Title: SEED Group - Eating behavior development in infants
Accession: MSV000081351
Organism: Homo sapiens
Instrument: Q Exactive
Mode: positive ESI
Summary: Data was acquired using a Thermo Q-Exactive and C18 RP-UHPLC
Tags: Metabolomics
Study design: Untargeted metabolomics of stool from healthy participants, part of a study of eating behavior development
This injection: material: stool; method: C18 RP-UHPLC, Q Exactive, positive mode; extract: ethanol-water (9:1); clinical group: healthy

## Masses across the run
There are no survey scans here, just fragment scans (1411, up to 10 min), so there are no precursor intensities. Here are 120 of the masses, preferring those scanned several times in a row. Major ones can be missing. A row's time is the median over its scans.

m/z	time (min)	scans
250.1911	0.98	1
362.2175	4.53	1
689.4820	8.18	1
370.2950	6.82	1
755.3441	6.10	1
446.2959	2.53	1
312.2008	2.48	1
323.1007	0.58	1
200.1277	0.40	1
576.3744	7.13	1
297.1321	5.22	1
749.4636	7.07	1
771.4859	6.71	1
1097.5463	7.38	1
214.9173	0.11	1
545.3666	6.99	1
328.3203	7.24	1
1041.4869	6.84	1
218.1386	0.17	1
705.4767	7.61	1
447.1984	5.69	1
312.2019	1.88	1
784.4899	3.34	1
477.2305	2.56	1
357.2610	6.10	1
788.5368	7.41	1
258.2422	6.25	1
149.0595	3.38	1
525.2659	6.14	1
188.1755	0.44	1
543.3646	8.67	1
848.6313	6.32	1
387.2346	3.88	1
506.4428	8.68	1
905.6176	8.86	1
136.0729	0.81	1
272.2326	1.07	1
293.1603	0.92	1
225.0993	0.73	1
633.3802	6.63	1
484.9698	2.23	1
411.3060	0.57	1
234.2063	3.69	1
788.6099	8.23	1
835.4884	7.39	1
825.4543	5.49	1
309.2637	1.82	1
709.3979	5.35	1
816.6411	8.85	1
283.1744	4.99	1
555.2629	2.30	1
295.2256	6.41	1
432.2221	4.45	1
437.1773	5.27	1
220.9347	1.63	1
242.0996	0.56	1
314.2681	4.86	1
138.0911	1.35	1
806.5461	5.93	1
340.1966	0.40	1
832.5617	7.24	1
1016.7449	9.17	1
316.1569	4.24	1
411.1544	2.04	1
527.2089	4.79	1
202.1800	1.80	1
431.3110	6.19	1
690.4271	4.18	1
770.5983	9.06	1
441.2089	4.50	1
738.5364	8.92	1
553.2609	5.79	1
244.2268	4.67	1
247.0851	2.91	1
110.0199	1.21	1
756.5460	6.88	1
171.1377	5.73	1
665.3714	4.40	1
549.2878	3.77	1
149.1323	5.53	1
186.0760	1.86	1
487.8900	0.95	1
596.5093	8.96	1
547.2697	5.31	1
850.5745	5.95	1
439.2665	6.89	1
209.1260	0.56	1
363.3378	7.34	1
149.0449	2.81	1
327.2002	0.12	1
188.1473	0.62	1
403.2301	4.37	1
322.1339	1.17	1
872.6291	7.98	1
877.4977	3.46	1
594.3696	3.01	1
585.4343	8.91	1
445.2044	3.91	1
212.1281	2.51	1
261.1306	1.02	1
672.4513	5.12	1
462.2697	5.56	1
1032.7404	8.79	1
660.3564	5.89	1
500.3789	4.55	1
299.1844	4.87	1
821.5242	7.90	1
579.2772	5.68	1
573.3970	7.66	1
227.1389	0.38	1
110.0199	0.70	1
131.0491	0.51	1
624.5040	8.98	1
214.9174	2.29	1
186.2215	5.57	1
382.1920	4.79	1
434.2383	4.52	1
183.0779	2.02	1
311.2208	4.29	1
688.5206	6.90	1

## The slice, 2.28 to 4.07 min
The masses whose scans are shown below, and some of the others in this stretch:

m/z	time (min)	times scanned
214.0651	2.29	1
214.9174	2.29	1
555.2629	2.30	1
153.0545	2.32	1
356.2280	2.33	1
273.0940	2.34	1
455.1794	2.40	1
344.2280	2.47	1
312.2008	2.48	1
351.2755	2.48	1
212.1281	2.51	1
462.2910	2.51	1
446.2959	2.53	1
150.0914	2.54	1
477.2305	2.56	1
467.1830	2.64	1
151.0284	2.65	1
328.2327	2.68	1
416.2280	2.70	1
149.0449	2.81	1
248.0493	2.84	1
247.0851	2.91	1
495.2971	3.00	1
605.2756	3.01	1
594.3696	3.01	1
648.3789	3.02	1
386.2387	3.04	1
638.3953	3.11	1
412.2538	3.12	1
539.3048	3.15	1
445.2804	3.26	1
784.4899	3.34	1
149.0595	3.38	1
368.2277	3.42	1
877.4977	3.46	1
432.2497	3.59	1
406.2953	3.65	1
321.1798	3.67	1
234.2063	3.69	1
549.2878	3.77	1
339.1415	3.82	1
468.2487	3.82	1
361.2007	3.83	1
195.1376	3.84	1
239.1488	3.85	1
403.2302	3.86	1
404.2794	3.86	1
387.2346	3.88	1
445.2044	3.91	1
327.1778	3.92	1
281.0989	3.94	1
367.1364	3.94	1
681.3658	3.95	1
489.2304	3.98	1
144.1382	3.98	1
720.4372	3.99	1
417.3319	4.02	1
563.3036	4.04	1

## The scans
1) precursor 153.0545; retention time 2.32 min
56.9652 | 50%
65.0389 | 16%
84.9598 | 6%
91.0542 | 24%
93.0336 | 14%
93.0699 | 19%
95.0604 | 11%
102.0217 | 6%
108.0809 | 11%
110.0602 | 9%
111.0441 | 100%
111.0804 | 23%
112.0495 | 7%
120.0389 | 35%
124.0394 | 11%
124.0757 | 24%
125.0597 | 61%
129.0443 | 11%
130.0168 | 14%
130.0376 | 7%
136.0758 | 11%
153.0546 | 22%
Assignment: Likely formula C8H8O3 ([M+H]+, ion C8H9O3+).
Ranked candidates for C8H8O3 [M+H]+: oxepin-2-yl acetate, CC(=O)OC1=CC=CC=CO1: 4%; oxepin-3-yl acetate, CC(=O)OC1=COC=CC=C1: 4%; 3-Hydroxyphenylacetic acid, O=C(O)Cc1cccc(O)c1: 3%; something else: 89%
Peak assignments: 65.0389 C5H5+; 91.0542 C7H7+; 93.0336 C6H5O+; 111.0441 C6H7O2+; 125.0597 C7H9O2+; 153.0546 C8H9O3+ (precursor)

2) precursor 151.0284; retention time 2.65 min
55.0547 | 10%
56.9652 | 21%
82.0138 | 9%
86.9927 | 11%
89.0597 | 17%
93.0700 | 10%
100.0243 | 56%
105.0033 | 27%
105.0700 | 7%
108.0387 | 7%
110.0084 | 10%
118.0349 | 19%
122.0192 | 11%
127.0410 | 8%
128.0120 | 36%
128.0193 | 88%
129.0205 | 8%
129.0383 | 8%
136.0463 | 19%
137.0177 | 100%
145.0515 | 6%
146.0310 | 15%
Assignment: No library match. No confident formula. Low-mass fragments fit 89.0597 C4H9O2+. Possible markers: 89.0597 (polyethylene glycol unit).

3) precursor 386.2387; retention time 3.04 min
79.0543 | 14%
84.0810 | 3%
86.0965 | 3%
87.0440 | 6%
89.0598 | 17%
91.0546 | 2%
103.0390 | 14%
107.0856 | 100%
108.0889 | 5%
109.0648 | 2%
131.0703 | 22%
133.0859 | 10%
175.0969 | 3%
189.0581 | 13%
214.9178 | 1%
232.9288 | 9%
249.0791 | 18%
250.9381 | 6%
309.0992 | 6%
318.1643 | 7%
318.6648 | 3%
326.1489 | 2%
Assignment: Likely formula C16H32O9 ([M+NH4]+, ion C16H36NO9+). This scan alone may not settle the call.
Ranked candidates for C16H32O9 [M+NH4]+: CCOC(=O)COCCOCCOCCOCCOCCOCCO: 39%; OCCOCCOC=COCCOCCOCCOCCOCCO (in silico): 3%; something else: 58%
Peak assignments: 79.0543 C6H7+; 87.0440 C4H7O2+; 89.0598 C4H9O2+; 103.0390 C4H7O3+; 107.0856 C8H11+; 131.0703 C6H11O3+

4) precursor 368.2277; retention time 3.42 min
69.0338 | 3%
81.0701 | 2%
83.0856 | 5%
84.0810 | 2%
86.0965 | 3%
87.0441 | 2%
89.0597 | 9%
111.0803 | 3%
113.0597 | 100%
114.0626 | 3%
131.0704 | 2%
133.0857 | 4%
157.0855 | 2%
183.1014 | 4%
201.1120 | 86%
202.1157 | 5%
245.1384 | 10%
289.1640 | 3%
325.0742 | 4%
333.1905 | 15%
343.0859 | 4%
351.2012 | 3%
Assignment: Likely formula C16H30O8 ([M+NH4]+, ion C16H34NO8+). This scan alone may not settle the call.
Ranked candidates for C16H30O8 [M+NH4]+: O=C(O)CCCCCCC(=O)OCCOCCOCCOCCO: 39%; O=C(CCCCCCC(=O)OCCOCCO)OCCOCCO (in silico): 4%; something else: 57%
Peak assignments: 83.0856 C6H11+; 89.0597 C4H9O2+; 113.0597 C6H9O2+; 183.1014 C10H15O3+; 201.1120 C10H17O4+; 333.1905 C16H29O7+

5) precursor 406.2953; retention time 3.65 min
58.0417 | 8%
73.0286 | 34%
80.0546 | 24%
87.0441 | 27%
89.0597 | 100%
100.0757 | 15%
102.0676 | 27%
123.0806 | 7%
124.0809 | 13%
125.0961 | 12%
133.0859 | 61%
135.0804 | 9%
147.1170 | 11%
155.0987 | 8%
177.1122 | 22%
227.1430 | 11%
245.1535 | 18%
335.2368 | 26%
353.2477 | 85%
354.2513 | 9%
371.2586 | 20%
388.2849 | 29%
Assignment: Best ion formula, uncertain: C24H40NO4+. Another ion of the same compound would help confirm this.
Peak assignments: 73.0286 C3H5O2+; 87.0441 C4H7O2+; 100.0757 C5H10NO+; 123.0806 C8H11O+; 125.0961 C8H13O+; 135.0804 C9H11O+; 147.1170 C11H15+; 245.1535 C16H21O2+; 335.2368 C24H31O+; 353.2477 C24H33O2+; 371.2586 C24H35O3+; 388.2849 C24H38NO3+

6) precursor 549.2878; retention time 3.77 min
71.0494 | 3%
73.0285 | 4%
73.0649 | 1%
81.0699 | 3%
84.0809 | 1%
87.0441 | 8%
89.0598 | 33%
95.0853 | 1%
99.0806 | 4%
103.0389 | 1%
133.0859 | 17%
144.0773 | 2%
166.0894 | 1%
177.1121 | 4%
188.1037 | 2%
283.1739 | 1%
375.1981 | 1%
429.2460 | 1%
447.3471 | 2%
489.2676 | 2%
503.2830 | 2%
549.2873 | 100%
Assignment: Likely formula C24H46O12 ([M+Na]+, ion C24H46NaO12+). Another ion of the same compound would help confirm this.
Peak assignments: 71.0494 C4H7O+; 73.0285 C3H5O2+; 81.0699 C6H9+; 87.0441 C4H7O2+; 89.0598 C4H9O2+; 99.0806 C6H11O+; 177.1121 C8H17O4+; 489.2676 C22H42NaO10+; 503.2830 C23H44NaO10+; 549.2873 C24H46NaO12+ (precursor)

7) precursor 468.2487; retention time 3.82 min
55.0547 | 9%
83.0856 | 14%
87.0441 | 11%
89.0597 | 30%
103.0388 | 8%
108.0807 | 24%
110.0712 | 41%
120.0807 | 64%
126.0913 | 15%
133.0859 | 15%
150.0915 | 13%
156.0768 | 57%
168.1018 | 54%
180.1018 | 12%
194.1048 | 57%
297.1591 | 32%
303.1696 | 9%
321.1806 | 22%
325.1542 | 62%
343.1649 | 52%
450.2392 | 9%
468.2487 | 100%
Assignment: Best ion formula, uncertain: C26H34N3O5+.
Peak assignments: 55.0547 C4H7+; 83.0856 C6H11+; 87.0441 C4H7O2+; 103.0388 C4H7O3+; 108.0807 C7H10N+; 110.0712 C5H8N3+; 120.0807 C8H10N+; 126.0913 C7H12NO+; 150.0915 C9H12NO+; 156.0768 C6H10N3O2+; 168.1018 C9H14NO2+; 180.1018 C10H14NO2+; 194.1048 C10H14N2O2+•; 297.1591 C18H21N2O2+; 303.1696 C17H23N2O3+; 321.1806 C17H25N2O4+; 325.1542 C19H21N2O3+; 343.1649 C19H23N2O4+; 450.2392 C26H32N3O4+; 468.2487 C26H34N3O5+ (precursor)

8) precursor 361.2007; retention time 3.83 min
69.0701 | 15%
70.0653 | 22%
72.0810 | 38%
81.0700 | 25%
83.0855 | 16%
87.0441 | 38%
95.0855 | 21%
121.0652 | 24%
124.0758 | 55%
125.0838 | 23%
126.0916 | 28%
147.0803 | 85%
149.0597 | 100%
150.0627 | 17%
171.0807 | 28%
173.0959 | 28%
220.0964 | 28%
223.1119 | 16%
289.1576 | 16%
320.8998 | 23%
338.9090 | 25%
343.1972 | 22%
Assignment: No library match. No confident formula. Low-mass fragments fit 126.0916 C7H12NO+, 124.0758 C7H10NO+, 121.0652 C8H9O+, 95.0855 C7H11+, 87.0441 C4H7O2+, 83.0855 C6H11+, 81.0700 C6H9+, 72.0810 C4H10N+, 70.0653 C4H8N+, 69.0701 C5H9+. Possible markers: 70.0653 (proline immonium).

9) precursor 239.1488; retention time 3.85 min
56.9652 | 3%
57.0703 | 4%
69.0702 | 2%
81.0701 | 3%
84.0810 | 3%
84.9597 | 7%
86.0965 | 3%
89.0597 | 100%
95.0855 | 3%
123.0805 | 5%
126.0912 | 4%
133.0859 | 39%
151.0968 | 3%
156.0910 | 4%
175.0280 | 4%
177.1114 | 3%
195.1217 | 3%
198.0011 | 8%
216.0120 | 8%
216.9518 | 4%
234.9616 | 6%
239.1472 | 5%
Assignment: [M+H]+ of C10H22O6, probably pentaethylene glycol, OCCOCCOCCOCCOCCO.
Ranked candidates for C10H22O6 [M+H]+: pentaethylene glycol, OCCOCCOCCOCCOCCO: 84%; something else: 16%
Peak assignments: 57.0703 C4H9+; 89.0597 C4H9O2+ (*CCOCCO); 123.0805 C8H11O+; 239.1472 C10H23O6+ (precursor)

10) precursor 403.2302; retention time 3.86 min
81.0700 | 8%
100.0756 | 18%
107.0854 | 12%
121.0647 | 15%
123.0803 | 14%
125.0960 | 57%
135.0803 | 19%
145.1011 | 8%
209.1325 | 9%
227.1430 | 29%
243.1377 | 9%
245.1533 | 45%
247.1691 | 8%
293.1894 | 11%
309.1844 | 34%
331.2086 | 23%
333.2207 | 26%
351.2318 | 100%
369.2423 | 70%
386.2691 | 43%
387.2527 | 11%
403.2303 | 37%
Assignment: Ion formula C18H36NaO8+; adduct and structure open. This scan alone may not settle the call.

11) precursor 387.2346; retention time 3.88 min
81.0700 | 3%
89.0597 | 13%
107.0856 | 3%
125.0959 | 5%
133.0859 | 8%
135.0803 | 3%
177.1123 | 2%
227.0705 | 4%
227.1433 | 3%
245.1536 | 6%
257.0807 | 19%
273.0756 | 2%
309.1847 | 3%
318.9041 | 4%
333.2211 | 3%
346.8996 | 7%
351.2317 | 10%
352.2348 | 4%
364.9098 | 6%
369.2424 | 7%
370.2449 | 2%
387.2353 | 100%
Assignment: Best ion formula, uncertain: C18H36NaO7+. Another ion of the same compound would help confirm this.

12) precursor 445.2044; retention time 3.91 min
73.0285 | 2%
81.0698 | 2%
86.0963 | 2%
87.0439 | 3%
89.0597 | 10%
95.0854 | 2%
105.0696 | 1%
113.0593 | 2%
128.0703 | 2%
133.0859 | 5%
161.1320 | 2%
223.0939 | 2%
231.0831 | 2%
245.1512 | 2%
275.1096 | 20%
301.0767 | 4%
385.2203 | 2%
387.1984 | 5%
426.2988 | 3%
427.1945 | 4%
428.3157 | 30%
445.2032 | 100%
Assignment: Likely formula C19H34O10 ([M+Na]+, ion C19H34NaO10+).
Peak assignments: 73.0285 C3H5O2+; 81.0698 C6H9+; 87.0439 C4H7O2+; 89.0597 C4H9O2+; 95.0854 C7H11+; 113.0593 C6H9O2+; 161.1320 C12H17+; 223.0939 C10H16NaO4+; 231.0831 C8H16NaO6+; 245.1512 C14H22NaO2+; 275.1096 C10H20NaO7+; 387.1984 C17H32NaO8+; 427.1945 C19H32NaO9+; 445.2032 C19H34NaO10+ (precursor)

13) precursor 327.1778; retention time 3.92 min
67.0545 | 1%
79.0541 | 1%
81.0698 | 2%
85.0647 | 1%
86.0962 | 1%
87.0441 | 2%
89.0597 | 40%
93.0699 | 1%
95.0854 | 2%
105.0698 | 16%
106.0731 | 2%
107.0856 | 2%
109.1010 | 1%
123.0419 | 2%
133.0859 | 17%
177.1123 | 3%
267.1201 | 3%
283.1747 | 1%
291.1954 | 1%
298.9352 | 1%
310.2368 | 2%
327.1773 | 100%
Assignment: Likely formula C15H28O6 ([M+Na]+, ion C15H28NaO6+). This scan alone may not settle the call.
Peak assignments: 81.0698 C6H9+; 89.0597 C4H9O2+; 105.0698 C8H9+; 107.0856 C8H11+; 123.0419 C5H8NaO2+; 177.1123 C8H17O4+; 267.1201 C12H20NaO5+; 327.1773 C15H28NaO6+ (precursor)

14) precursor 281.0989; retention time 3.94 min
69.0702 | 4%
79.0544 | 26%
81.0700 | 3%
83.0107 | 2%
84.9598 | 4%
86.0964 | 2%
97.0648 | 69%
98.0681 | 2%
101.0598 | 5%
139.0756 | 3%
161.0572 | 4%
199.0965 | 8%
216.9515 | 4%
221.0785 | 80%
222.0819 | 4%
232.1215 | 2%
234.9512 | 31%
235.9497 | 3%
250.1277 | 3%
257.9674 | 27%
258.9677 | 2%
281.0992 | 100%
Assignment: Likely formula C12H18O6 ([M+Na]+, ion C12H18NaO6+).
Ranked candidates for C12H18O6 [M+Na]+: (2,3-diacetyloxycyclohexyl) acetate, CC(=O)OC1CCCC(OC(C)=O)C1OC(C)=O: 6%; [(2R,3S)-2,3-diacetyloxyhex-5-enyl] acetate, C=CCC(OC(C)=O)C(COC(C)=O)OC(C)=O: 4%; something else: 90%
Peak assignments: 69.0702 C5H9+; 79.0544 C6H7+; 97.0648 C6H9O+; 101.0598 C5H9O2+; 161.0572 C8H10NaO2+; 199.0965 C10H15O4+; 221.0785 C10H14NaO4+; 281.0992 C12H18NaO6+ (precursor)

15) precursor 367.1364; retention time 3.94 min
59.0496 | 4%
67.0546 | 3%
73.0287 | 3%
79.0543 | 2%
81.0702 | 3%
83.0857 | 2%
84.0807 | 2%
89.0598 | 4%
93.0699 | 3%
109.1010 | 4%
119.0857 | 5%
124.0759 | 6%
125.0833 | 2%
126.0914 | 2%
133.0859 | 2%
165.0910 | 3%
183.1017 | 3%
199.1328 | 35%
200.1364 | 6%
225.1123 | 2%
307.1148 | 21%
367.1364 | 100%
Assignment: Likely formula C16H24O8 ([M+Na]+, ion C16H24NaO8+).
Peak assignments: 59.0496 C3H7O+; 67.0546 C5H7+; 73.0287 C3H5O2+; 79.0543 C6H7+; 81.0702 C6H9+; 83.0857 C6H11+; 89.0598 C4H9O2+; 93.0699 C7H9+; 109.1010 C8H13+; 119.0857 C9H11+; 165.0910 C10H13O2+; 183.1017 C10H15O3+; 199.1328 C11H19O3+; 225.1123 C12H17O4+; 307.1148 C14H20NaO6+; 367.1364 C16H24NaO8+ (precursor)

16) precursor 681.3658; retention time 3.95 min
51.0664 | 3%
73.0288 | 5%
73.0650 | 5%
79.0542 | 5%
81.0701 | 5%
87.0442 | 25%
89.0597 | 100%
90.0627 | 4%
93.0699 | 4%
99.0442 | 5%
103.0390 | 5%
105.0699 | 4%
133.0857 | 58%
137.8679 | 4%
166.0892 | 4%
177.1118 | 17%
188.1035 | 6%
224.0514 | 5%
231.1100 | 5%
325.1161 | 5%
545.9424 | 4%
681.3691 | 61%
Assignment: Likely formula C30H58O15 ([M+Na]+, ion C30H58NaO15+). Another ion of the same compound would help confirm this.
Peak assignments: 73.0288 C3H5O2+; 73.0650 C4H9O+; 79.0542 C6H7+; 81.0701 C6H9+; 87.0442 C4H7O2+; 89.0597 C4H9O2+; 99.0442 C5H7O2+; 103.0390 C4H7O3+; 105.0699 C8H9+; 177.1118 C8H17O4+; 681.3691 C30H58NaO15+ (precursor)

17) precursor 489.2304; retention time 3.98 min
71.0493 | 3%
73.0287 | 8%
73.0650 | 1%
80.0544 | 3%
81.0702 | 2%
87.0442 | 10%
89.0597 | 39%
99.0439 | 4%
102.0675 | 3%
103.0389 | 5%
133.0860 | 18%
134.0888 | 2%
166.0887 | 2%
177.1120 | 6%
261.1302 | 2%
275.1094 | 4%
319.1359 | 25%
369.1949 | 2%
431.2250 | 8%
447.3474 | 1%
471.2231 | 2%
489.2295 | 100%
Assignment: Likely formula C21H38O11 ([M+Na]+, ion C21H38NaO11+).
Peak assignments: 71.0493 C4H7O+; 73.0287 C3H5O2+; 87.0442 C4H7O2+; 89.0597 C4H9O2+; 99.0439 C5H7O2+; 103.0389 C4H7O3+; 177.1120 C8H17O4+; 261.1302 C10H22NaO6+; 275.1094 C10H20NaO7+; 319.1359 C12H24NaO8+; 431.2250 C19H36NaO9+; 489.2295 C21H38NaO11+ (precursor)

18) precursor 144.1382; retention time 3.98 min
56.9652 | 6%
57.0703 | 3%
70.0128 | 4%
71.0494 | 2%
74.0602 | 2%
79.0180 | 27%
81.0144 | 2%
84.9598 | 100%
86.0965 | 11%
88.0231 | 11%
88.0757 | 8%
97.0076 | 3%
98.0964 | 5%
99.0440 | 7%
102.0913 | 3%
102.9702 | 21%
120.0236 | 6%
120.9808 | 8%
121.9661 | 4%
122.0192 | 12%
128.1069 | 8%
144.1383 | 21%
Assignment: Likely formula C8H17NO ([M+H]+, ion C8H18NO+). Much of the strong signal is not assigned to this ion.

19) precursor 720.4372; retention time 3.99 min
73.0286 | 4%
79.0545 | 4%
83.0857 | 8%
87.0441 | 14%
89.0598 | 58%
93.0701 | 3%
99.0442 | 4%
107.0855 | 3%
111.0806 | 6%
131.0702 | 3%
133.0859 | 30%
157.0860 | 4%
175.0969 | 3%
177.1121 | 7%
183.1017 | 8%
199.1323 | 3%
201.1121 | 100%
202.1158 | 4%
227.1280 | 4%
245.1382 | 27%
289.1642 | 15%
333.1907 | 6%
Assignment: Likely formula C32H62O16 ([M+NH4]+, ion C32H66NO16+).
Ranked candidates for C32H62O16 [M+NH4]+: O=C(CCCCCCC(=O)OCCOCCOCCOCCOCCOCCO)OCCOCCOCCOCCOCCOCCO (in silico): 8%; O=C(O)CCCCCCC(=O)OCCOCCOCCOCCOCCOCCOCCOCCOCCOCCOCCOCCO (in silico): 8%; something else: 84%
Peak assignments: 73.0286 C3H5O2+; 83.0857 C6H11+; 87.0441 C4H7O2+; 89.0598 C4H9O2+; 99.0442 C5H7O2+; 111.0806 C7H11O+; 177.1121 C8H17O4+; 183.1017 C10H15O3+; 201.1121 C10H17O4+; 227.1280 C12H19O4+; 245.1382 C12H21O5+; 289.1642 C14H25O6+; 333.1907 C16H29O7+

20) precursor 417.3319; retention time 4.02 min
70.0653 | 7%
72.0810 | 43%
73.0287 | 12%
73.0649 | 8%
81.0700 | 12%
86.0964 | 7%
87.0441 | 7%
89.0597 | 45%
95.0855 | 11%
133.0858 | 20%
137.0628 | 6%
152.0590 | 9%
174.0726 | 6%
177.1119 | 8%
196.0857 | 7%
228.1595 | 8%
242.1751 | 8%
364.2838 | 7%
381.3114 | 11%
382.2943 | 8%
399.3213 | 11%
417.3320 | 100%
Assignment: Likely formula C22H44N2O5 ([M+H]+, ion C22H45N2O5+).
Peak assignments: 70.0653 C4H8N+; 72.0810 C4H10N+; 73.0287 C3H5O2+; 73.0649 C4H9O+; 81.0700 C6H9+; 86.0964 C5H12N+; 87.0441 C4H7O2+; 95.0855 C7H11+; 228.1595 C12H22NO3+; 242.1751 C13H24NO3+; 364.2838 C22H38NO3+; 381.3114 C22H41N2O3+; 382.2943 C22H40NO4+; 399.3213 C22H43N2O4+; 417.3320 C22H45N2O5+ (precursor)

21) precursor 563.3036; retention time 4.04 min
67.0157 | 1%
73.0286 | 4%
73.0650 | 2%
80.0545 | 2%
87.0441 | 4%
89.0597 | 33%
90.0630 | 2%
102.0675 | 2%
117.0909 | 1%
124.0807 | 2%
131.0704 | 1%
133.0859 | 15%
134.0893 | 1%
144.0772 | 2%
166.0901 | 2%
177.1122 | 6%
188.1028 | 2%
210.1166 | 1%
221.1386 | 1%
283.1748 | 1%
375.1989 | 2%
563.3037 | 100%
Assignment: Likely formula C25H48O12 ([M+Na]+, ion C25H48NaO12+). Another ion of the same compound would help confirm this.
Peak assignments: 67.0157 C2H4NaO+; 73.0286 C3H5O2+; 73.0650 C4H9O+; 87.0441 C4H7O2+; 89.0597 C4H9O2+; 177.1122 C8H17O4+; 283.1748 C12H27O7+; 375.1989 C16H32NaO8+; 563.3037 C25H48NaO12+ (precursor)

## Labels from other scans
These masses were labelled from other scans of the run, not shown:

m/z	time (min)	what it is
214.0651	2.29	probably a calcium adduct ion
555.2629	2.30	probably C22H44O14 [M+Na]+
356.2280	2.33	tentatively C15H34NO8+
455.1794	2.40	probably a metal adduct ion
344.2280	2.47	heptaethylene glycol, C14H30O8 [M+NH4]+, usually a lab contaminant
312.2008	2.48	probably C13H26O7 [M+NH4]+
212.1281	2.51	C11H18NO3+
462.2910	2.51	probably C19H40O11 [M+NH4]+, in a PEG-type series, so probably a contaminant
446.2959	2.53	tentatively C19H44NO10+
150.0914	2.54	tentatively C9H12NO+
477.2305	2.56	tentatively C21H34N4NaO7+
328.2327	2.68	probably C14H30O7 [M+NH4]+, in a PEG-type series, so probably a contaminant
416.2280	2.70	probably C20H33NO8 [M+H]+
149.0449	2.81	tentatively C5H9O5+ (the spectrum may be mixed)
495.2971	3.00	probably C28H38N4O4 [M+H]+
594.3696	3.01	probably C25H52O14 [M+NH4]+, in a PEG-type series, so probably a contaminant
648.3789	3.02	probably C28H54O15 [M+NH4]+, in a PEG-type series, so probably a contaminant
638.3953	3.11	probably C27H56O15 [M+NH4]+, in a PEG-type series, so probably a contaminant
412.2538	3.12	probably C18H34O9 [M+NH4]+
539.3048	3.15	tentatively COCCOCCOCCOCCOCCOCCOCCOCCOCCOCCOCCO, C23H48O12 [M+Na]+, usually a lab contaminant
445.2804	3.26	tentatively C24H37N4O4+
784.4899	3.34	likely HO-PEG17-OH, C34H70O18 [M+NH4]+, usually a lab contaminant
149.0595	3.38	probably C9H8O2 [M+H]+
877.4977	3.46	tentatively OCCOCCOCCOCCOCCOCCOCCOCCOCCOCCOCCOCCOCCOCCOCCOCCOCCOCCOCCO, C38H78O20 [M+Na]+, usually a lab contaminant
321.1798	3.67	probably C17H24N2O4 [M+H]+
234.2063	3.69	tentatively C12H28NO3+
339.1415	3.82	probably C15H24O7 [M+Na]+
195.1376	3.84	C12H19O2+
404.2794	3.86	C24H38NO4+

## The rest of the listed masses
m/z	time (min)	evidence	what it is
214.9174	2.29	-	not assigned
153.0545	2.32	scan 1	probably C8H8O3 [M+H]+
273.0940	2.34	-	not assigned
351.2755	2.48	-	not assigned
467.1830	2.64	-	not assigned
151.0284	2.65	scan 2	not assigned
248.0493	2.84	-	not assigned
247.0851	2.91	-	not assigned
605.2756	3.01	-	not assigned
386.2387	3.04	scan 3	probably C16H32O9 [M+NH4]+
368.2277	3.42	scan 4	probably C16H30O8 [M+NH4]+
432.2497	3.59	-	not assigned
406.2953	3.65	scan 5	tentatively C24H40NO4+
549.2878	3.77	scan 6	probably C24H46O12 [M+Na]+
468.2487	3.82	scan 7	tentatively C26H34N3O5+
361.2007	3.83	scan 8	not assigned
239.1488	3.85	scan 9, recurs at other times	likely pentaethylene glycol, C10H22O6 [M+H]+, usually a lab contaminant (perhaps background, or a peak's tail)
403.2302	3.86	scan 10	probably C18H36NaO8+
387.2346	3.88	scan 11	tentatively C18H36NaO7+
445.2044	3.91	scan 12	probably C19H34O10 [M+Na]+
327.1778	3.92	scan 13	probably C15H28O6 [M+Na]+
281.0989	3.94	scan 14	probably C12H18O6 [M+Na]+
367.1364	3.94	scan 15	probably C16H24O8 [M+Na]+
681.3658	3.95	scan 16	probably C30H58O15 [M+Na]+
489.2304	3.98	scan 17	probably C21H38O11 [M+Na]+
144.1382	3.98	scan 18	probably C8H17NO [M+H]+ (the spectrum may be mixed)
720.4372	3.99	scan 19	probably C32H62O16 [M+NH4]+
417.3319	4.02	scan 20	probably C22H44N2O5 [M+H]+
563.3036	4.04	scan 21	probably C25H48O12 [M+Na]+